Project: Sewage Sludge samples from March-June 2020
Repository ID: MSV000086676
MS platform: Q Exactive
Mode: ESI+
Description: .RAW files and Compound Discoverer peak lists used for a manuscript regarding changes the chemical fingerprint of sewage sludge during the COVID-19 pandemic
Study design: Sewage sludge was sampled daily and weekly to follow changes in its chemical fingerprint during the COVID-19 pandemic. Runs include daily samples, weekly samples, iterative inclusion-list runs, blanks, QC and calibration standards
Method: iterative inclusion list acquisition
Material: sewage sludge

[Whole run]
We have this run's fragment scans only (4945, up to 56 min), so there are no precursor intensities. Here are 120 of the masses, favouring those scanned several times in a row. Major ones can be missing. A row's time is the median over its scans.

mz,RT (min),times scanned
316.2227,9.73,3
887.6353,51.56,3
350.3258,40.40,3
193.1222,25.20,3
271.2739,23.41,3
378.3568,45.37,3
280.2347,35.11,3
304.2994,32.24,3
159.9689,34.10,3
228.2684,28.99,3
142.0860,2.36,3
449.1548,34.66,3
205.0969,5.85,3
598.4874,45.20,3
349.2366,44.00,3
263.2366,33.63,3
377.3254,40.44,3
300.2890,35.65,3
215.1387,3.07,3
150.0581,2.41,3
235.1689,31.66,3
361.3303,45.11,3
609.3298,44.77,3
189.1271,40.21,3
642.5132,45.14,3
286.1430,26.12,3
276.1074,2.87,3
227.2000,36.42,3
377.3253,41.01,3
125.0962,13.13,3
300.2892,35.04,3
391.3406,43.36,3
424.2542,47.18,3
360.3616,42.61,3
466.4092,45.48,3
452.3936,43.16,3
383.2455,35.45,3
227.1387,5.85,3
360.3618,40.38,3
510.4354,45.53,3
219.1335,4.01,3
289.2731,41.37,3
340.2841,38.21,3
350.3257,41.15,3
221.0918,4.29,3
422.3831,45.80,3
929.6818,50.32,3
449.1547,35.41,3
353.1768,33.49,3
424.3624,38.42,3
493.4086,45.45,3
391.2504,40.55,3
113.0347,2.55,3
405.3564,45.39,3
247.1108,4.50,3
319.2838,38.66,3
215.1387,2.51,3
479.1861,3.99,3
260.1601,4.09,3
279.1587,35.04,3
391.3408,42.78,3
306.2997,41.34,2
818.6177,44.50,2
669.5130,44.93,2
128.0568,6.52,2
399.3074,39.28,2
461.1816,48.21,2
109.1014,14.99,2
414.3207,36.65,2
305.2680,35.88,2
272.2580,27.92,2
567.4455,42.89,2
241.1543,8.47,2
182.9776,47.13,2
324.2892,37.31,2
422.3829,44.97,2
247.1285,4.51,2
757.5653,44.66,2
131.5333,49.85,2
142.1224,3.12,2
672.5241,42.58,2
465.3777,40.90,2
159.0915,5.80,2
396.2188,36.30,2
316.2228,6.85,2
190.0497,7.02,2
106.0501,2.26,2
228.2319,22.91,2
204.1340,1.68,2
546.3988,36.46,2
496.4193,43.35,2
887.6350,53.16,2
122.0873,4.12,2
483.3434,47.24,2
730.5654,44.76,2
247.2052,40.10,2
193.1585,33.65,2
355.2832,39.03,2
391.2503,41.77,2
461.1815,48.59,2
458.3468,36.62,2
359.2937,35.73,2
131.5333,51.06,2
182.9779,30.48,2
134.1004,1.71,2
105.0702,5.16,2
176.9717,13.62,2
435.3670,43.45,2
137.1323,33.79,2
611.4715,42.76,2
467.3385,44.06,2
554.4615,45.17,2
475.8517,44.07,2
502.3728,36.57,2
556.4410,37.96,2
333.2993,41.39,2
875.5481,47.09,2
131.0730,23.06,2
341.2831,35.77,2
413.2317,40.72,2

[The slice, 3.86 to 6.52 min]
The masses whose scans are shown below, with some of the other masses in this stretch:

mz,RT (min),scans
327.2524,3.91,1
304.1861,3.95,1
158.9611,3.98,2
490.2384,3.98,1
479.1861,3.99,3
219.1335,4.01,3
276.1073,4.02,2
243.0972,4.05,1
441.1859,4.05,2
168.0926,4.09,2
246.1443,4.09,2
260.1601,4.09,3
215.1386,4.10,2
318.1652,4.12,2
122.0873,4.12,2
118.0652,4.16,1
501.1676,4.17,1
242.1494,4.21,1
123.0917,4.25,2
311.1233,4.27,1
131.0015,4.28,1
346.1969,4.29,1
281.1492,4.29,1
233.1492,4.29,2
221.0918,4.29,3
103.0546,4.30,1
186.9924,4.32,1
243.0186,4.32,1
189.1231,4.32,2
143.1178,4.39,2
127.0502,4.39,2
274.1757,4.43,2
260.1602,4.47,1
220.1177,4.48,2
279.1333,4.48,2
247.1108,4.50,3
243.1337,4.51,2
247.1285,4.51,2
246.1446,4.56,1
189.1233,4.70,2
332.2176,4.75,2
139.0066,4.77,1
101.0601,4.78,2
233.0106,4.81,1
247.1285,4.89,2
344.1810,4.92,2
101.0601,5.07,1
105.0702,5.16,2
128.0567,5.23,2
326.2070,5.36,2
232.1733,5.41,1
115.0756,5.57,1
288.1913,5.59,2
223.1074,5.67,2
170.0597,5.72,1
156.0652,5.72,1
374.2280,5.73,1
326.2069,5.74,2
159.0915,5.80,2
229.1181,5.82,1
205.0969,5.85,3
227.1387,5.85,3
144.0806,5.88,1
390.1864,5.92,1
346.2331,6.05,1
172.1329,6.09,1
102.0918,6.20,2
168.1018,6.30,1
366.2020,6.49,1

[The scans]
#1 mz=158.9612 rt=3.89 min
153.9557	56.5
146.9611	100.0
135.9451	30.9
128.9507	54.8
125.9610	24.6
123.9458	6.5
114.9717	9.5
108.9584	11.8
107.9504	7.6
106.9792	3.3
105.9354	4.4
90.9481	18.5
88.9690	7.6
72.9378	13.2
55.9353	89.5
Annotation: Likely inorganic or metal-containing ion.

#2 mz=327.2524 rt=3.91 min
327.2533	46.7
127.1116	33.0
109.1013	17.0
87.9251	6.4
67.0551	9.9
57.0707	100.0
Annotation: Ion formula probably C19H35O4+.
Fragment ions:
  57.0707: C4H9+
  67.0551: C5H7+
  109.1013: C8H13+
  127.1116: C8H15O+
  327.2533: C19H35O4+ precursor

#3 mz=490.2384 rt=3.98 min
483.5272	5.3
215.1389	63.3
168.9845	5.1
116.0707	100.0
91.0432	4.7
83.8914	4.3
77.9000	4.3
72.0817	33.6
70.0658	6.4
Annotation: Likely formula C21H35N3O10 ([M+H]+, ion C21H36N3O10+).
Fragment ions:
  70.0658: C4H8N+
  72.0817: C4H10N+
  116.0707: C5H10NO2+
  215.1389: C10H19N2O3+

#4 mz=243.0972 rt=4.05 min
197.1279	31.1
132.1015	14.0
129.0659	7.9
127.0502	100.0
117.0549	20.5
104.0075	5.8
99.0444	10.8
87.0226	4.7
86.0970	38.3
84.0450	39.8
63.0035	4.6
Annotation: Likely Thymidine, Cc1cn(C2CC(O)C(CO)O2)c(=O)[nH]c1=O (C10H14N2O5, [M+H]+).
Ranked candidates for C10H14N2O5 [M+H]+:
  Thymidine, Cc1cn(C2CC(O)C(CO)O2)c(=O)[nH]c1=O 0.75
  CC=C1C(=O)NC(=O)N1C1CC(O)C(CO)O1 0.04
  other 0.21
Fragment ions:
  84.0450: C4H6NO+
  86.0970: C5H12N+
  99.0444: C5H7O2+
  117.0549: C5H9O3+ (*C1CC(O)C(CO)O1)
  127.0502: C5H7N2O2+ (*n1cc(C)c(=O)[nH]c1=O)
  129.0659: C5H9N2O2+

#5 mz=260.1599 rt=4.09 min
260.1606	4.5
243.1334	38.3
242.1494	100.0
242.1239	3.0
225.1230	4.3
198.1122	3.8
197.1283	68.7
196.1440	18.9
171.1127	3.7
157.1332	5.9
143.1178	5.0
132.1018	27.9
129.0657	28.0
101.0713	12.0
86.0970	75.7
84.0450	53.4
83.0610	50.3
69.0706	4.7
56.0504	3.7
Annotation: Likely formula C11H21N3O4 ([M+H]+, ion C11H22N3O4+).
Ranked candidates for C11H21N3O4 [M+H]+:
  Gln-Ile, CCC(C)C(NC(=O)C(N)CCC(N)=O)C(=O)O 0.10
  Gln-Leu, CC(C)CC(NC(=O)C(N)CCC(N)=O)C(=O)O 0.06
  other 0.84
Fragment ions:
  69.0706: C5H9+
  83.0610: C4H7N2+
  84.0450: C4H6NO+
  86.0970: C5H12N+
  101.0713: C4H9N2O+
  129.0657: C5H9N2O2+
  132.1018: C6H14NO2+
  143.1178: C7H15N2O+
  157.1332: C8H17N2O+
  196.1440: C10H18N3O+ (CH2O2 + H2O lost)
  197.1283: C10H17N2O2+ (CH5NO2 lost)
  260.1606: C11H22N3O4+ precursor

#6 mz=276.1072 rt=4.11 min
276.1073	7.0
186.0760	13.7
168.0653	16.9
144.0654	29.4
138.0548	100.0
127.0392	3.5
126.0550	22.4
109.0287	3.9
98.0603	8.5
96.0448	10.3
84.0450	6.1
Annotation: Likely N-Acetylmuramic Acid, CC(=O)NC1C(O)OC(CO)C(O)C1OC(C)C(=O)O or a close isomer (C11H19NO8, [M+H-H2O]+). Likely class: Organooxygen compounds.
Ranked candidates:
  N-Acetylmuramic Acid, CC(=O)NC1C(O)OC(CO)C(O)C1OC(C)C(=O)O as [M+H-H2O]+ 0.39
  CC(O)=NC1C2OCC(O2)C(O)C1OC(C)C(=O)O as [M+H]+ 0.13
  other 0.48
Fragment ions:
  84.0450: C4H6NO+
  96.0448: C5H6NO+
  98.0603: C5H8NO+
  126.0550: C6H8NO2+
  138.0548: C7H8NO2+
  144.0654: C6H10NO3+
  168.0653: C8H10NO3+
  186.0760: C8H12NO4+ (C3H6O3 lost)
  276.1073: C11H18NO7+ precursor

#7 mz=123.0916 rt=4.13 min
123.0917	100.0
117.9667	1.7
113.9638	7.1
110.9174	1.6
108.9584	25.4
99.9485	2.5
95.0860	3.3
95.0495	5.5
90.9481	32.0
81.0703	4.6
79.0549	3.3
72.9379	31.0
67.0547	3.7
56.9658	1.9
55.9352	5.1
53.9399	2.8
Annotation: Ion formula probably C7H11N2+. This spectrum alone may not be enough to confirm it.

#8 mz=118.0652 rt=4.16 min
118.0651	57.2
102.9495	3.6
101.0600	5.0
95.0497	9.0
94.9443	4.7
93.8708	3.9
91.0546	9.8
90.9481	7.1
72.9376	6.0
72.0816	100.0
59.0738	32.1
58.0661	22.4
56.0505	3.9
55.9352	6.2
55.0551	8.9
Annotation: Composition C8H8N+; not identified further.

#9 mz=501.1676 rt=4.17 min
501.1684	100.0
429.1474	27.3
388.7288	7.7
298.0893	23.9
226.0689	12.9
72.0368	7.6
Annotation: Ion formula probably C19H30N2NaO12+. This scan alone may not settle the call.

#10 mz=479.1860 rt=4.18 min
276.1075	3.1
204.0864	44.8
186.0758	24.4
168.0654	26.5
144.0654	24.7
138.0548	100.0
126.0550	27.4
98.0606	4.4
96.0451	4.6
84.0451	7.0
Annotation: Likely (NAG)(NAM)-None, CC(=O)NC1C(OC2C(CO)OC(O)C(NC(C)=O)C2OC(C)C(=O)O)OC(CO)C(O)C1O or a close isomer (C19H32N2O13, [M+H-H2O]+).
Ranked candidates:
  (NAG)(NAM)-None, CC(=O)NC1C(OC2C(CO)OC(O)C(NC(C)=O)C2OC(C)C(=O)O)OC(CO)C(O)C1O as [M+H-H2O]+ 0.48
  (NAG)(anNAM)-None, CC(=O)NC1C(OC2C3COC(O3)C(NC(C)=O)C2OC(C)C(=O)O)OC(CO)C(O)C1O as [M+H]+ 0.07
  beta-MurNAc-(1->4)-GlcpNAc, CC(=O)NC1C(O)OC(CO)C(OC2OC(CO)C(O)C(OC(C)C(=O)O)C2NC(C)=O)C1O as [M+H-H2O]+ 0.07
  CC(=O)NC1C(OC(=O)C(C)OC2C(O)C(CO)OC(O)C2NC(C)=O)OC(CO)C(O)C1O as [M+H-H2O]+ 0.03
  other 0.35
Fragment ions:
  84.0451: C4H6NO+
  96.0451: C5H6NO+
  98.0606: C5H8NO+
  126.0550: C6H8NO2+
  138.0548: C7H8NO2+
  144.0654: C6H10NO3+
  168.0654: C8H10NO3+
  186.0758: C8H12NO4+
  204.0864: C8H14NO5+

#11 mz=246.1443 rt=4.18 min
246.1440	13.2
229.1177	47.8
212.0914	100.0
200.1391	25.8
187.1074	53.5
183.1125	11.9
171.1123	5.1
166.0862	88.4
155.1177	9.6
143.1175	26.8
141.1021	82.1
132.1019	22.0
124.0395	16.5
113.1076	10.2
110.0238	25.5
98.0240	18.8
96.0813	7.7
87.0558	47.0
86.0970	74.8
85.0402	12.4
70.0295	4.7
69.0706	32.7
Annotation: Likely formula C10H19N3O4 ([M+H]+, ion C10H20N3O4+).
Ranked candidates for C10H19N3O4 [M+H]+:
  Asparaginyl-Isoleucine, CCC(C)C(NC(=O)C(N)CC(N)=O)C(=O)O 0.18
  Asn-Leu, CC(C)CC(NC(=O)C(N)CC(N)=O)C(=O)O 0.04
  other 0.78
Fragment ions:
  69.0706: C5H9+
  70.0295: C3H4NO+
  85.0402: C3H5N2O+
  86.0970: C5H12N+
  87.0558: C3H7N2O+
  96.0813: C6H10N+
  98.0240: C4H4NO2+
  110.0238: C5H4NO2+
  113.1076: C6H13N2+
  124.0395: C6H6NO2+
  132.1019: C6H14NO2+
  141.1021: C7H13N2O+
  143.1175: C7H15N2O+
  155.1177: C8H15N2O+ (C2H5NO3 lost)
  166.0862: C9H12NO2+
  183.1125: C9H15N2O2+ (CH5NO2 lost)
  187.1074: C8H15N2O3+ (C2H5NO lost)
  200.1391: C9H18N3O2+ (CH2O2 lost)
  246.1440: C10H20N3O4+ precursor

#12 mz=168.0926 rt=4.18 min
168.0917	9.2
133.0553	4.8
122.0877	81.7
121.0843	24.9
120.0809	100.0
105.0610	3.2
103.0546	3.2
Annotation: Losses from the precursor: CH2O2 to 122.0877.

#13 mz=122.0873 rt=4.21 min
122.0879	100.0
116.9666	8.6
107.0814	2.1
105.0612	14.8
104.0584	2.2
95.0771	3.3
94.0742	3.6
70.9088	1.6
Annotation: Losses from the precursor: NH3 to 105.0612, HCN to 95.0771.

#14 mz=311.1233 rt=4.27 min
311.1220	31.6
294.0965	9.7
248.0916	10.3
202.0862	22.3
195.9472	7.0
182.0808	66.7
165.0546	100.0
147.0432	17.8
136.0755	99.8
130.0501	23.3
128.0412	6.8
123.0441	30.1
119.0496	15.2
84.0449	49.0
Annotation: Likely Glutamyltyrosine, NC(CCC(=O)NC(Cc1ccc(O)cc1)C(=O)O)C(=O)O (C14H18N2O6, [M+H]+).
Ranked candidates for C14H18N2O6 [M+H]+:
  Glutamyltyrosine, NC(CCC(=O)NC(Cc1ccc(O)cc1)C(=O)O)C(=O)O 0.90
  other 0.10
Fragment ions:
  84.0449: C4H6NO+
  119.0496: C8H7O+
  123.0441: C7H7O2+
  130.0501: C5H8NO3+ (*C(=O)CCC(N)C(=O)O)
  136.0755: C8H10NO+ tyrosine immonium
  165.0546: C9H9O3+ (*C(Cc1ccc(O)cc1)C(=O)O)
  182.0808: C9H12NO3+ (*NC(Cc1ccc(O)cc1)C(=O)O)
  202.0862: C12H12NO2+
  248.0916: C13H14NO4+ (CH5NO2 lost)
  311.1220: C14H19N2O6+ precursor

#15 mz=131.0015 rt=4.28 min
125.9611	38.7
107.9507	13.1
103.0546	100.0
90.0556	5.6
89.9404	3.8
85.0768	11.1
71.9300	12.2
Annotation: Not annotated.

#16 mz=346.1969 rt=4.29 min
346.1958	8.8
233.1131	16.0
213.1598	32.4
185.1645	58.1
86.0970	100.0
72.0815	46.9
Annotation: Likely formula C15H27N3O6 ([M+H]+, ion C15H28N3O6+).
Fragment ions:
  72.0815: C4H10N+
  86.0970: C5H12N+
  185.1645: C10H21N2O+
  213.1598: C11H21N2O2+
  233.1131: C9H17N2O5+
  346.1958: C15H28N3O6+ precursor

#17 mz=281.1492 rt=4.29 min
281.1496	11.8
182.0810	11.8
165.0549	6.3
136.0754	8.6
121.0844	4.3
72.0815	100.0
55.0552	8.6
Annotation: Likely Val-Tyr, CC(C)C(N)C(=O)NC(Cc1ccc(O)cc1)C(=O)O or a close isomer (C14H20N2O4, [M+H]+).
Fragment ions:
  55.0552: C4H7+
  72.0815: C4H10N+
  136.0754: C8H10NO+
  165.0549: C9H9O3+
  182.0810: C9H12NO3+ (C5H9NO lost)
  281.1496: C14H21N2O4+ precursor

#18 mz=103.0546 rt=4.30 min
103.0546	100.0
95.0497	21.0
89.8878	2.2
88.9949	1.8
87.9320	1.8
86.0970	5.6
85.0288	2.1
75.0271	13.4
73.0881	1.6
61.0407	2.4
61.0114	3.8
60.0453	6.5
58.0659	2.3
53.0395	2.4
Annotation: Not annotated.

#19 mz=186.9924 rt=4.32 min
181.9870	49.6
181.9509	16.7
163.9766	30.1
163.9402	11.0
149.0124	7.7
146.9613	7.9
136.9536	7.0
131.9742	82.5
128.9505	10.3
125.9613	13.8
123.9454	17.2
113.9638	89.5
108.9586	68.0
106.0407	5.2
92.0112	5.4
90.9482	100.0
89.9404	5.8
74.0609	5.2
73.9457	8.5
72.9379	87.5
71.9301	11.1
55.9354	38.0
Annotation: Likely inorganic or metal-containing ion.

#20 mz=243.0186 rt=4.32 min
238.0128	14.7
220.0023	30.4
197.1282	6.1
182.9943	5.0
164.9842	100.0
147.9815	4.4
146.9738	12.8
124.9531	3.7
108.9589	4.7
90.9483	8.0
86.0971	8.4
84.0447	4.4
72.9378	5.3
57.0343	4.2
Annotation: Likely iron adduct ion: FeC8H13NO4+.

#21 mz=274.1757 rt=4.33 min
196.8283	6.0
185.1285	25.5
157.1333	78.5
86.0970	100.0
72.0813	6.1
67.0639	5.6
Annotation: Likely formula C12H23N3O4 ([M+H]+, ion C12H24N3O4+).
Ranked candidates for C12H23N3O4 [M+H]+:
  Ile-Ala-Ala, CCC(C)C(N)C(=O)NC(C)C(=O)NC(C)C(=O)O 0.13
  Leu-Ala-Ala, CC(C)CC(N)C(=O)NC(C)C(=O)NC(C)C(=O)O 0.07
  Ala-Ile-Ala, CCC(C)C(NC(=O)C(C)N)C(=O)NC(C)C(=O)O 0.05
  Ala-Leu-Ala, CC(C)CC(NC(=O)C(C)N)C(=O)NC(C)C(=O)O 0.03
  other 0.72
Fragment ions:
  72.0813: C4H10N+
  86.0970: C5H12N+
  157.1333: C8H17N2O+
  185.1285: C9H17N2O2+ (C3H7NO2 lost)

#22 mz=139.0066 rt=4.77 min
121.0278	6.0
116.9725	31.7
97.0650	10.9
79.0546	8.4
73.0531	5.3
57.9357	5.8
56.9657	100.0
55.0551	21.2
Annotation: Likely inorganic or metal-containing ion.

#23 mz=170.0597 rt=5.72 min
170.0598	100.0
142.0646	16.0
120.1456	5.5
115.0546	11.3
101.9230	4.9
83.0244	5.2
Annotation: Composition C11H8NO+; not identified further. This scan alone may not settle the call.
Ranked candidates:
  3-amino-2-naphthoic acid, Nc1cc2ccccc2cc1C(=O)O as [M+H-H2O]+ 0.12
  Indoleacrylic acid, O=C(O)C=Cc1c[nH]c2ccccc12 as [M+H-H2O]+ 0.04
  pyrrolo[1,2-a]indol-4-one, O=C1c2ccccc2-n2cccc21 as [M+H]+ 0.04
  2H-indeno[1,2-c]pyrrol-4-one, O=C1c2ccccc2-c2c[nH]cc21 as [M+H]+ 0.03
  1H-indeno[1,2-b]pyrrol-4-one, O=C1c2ccccc2-c2[nH]ccc21 as [M+H]+ 0.03
  other 0.74
Fragment ions:
  115.0546: C9H7+ (C2HNO lost)
  142.0646: C10H8N+ (CO lost)
  170.0598: C11H8NO+ precursor

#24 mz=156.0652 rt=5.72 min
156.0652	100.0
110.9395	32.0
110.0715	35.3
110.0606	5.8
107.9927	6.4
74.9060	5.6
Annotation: Losses from the precursor: CH2O2 to 110.0606. Fragments with one fitting formula: 110.0715 C5H8N3+, 110.0606 C6H8NO+. Commonly read as 110.0715 (histidine immonium), though other structures fit.

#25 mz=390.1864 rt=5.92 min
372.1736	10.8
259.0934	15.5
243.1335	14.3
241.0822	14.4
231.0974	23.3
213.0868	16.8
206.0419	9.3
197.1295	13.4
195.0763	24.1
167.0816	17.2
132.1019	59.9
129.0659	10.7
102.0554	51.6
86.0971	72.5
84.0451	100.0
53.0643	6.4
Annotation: [M+H]+ of C16H27N3O8; a weak lead is Glu-Glu-Leu, CC(C)CC(NC(=O)C(CCC(=O)O)NC(=O)C(N)CCC(=O)O)C(=O)O or something close to it.
Ranked candidates for C16H27N3O8 [M+H]+:
  Glu-Glu-Leu, CC(C)CC(NC(=O)C(CCC(=O)O)NC(=O)C(N)CCC(=O)O)C(=O)O 0.34
  Glu-Glu-Ile, CCC(C)C(NC(=O)C(CCC(=O)O)NC(=O)C(N)CCC(=O)O)C(=O)O 0.10
  other 0.56
Fragment ions:
  84.0451: C4H6NO+
  86.0971: C5H12N+
  102.0554: C4H8NO2+
  129.0659: C5H9N2O2+
  132.1019: C6H14NO2+
  167.0816: C8H11N2O2+
  195.0763: C9H11N2O3+
  197.1295: C10H17N2O2+
  206.0419: C5H8N3O6+
  213.0868: C9H13N2O4+
  231.0974: C9H15N2O5+
  241.0822: C10H13N2O5+
  259.0934: C10H15N2O6+

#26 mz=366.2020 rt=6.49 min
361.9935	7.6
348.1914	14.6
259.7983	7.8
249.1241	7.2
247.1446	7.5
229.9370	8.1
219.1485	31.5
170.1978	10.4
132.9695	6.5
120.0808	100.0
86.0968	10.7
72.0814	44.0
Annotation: Likely formula C18H27N3O5 ([M+H]+, ion C18H28N3O5+).
Fragment ions:
  72.0814: C4H10N+
  86.0968: C5H12N+
  120.0808: C8H10N+
  247.1446: C14H19N2O2+
  249.1241: C13H17N2O3+

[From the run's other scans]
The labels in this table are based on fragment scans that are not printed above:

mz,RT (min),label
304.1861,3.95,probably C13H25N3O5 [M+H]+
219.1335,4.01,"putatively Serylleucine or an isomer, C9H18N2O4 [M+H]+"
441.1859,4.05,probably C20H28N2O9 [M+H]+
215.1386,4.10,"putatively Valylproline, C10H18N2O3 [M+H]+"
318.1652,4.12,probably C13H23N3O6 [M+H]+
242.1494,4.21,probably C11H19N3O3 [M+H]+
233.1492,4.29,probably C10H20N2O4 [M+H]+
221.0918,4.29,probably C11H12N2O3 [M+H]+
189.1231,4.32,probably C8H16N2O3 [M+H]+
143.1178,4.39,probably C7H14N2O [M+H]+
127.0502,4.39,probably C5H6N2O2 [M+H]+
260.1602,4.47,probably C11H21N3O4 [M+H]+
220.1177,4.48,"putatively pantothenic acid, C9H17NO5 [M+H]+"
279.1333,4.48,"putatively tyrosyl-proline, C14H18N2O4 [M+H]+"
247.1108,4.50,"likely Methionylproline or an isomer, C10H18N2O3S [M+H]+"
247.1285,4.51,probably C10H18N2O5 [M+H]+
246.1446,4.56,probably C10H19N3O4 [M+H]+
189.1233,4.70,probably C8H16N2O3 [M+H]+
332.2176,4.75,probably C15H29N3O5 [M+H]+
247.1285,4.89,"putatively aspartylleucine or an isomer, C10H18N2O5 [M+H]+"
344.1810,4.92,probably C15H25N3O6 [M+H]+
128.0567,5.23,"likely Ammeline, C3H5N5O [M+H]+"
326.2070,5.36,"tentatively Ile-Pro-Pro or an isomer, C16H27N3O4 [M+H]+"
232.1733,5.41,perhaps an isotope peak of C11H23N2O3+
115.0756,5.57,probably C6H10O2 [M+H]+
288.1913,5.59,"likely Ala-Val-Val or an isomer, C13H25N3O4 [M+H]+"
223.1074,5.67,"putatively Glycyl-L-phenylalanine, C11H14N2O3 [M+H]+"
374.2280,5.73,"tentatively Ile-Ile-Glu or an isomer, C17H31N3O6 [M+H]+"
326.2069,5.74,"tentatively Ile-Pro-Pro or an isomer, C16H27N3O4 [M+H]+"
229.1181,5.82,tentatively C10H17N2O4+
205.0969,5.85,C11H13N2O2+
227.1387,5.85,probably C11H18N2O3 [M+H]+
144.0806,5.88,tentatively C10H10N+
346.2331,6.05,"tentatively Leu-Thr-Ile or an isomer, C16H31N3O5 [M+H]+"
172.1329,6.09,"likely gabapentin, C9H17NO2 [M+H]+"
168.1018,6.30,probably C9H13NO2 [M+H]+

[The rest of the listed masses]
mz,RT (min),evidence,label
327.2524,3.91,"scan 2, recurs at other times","tentatively C19H35O4+ (perhaps background, or a peak's tail)"
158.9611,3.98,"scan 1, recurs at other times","probably an inorganic or metal-containing ion (perhaps background, or a peak's tail)"
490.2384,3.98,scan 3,probably C21H35N3O10 [M+H]+
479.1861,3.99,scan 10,"likely (NAG)(NAM)-None or an isomer, C19H32N2O13 [M+H-H2O]+"
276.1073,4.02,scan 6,"likely N-Acetylmuramic Acid or an isomer, C11H19NO8 [M+H-H2O]+"
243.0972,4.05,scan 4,"likely Thymidine, C10H14N2O5 [M+H]+"
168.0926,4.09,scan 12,unknown
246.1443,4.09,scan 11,probably C10H19N3O4 [M+H]+
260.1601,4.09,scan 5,probably C11H21N3O4 [M+H]+
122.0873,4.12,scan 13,unknown
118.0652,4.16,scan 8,probably C8H8N+
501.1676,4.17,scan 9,tentatively C19H30N2NaO12+
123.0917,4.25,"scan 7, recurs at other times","tentatively C7H11N2+ (perhaps background, or a peak's tail)"
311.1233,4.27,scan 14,"likely Glutamyltyrosine, C14H18N2O6 [M+H]+"
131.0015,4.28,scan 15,unknown
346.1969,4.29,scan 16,probably C15H27N3O6 [M+H]+
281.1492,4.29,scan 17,"likely Val-Tyr or an isomer, C14H20N2O4 [M+H]+"
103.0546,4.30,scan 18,unknown
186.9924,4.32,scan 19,probably an inorganic or metal-containing ion
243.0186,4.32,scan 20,probably an iron adduct ion
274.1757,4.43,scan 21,probably C12H23N3O4 [M+H]+
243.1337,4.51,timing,probably [M+H-NH3]+ of the molecule that gives 260.1602 (C11H21N3O4)
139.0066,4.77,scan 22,probably an inorganic or metal-containing ion
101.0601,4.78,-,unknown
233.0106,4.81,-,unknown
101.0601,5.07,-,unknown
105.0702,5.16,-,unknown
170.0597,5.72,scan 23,probably C11H8NO+
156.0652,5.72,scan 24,unknown
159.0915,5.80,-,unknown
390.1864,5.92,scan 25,"tentatively Glu-Glu-Leu or an isomer, C16H27N3O8 [M+H]+"
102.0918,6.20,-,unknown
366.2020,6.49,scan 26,probably C18H27N3O5 [M+H]+

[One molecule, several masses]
- At 4.47 min, 2 masses probably come from one molecule, C11H21N3O4: 260.1602 [M+H]+ and 243.1337 [M+H-NH3]+.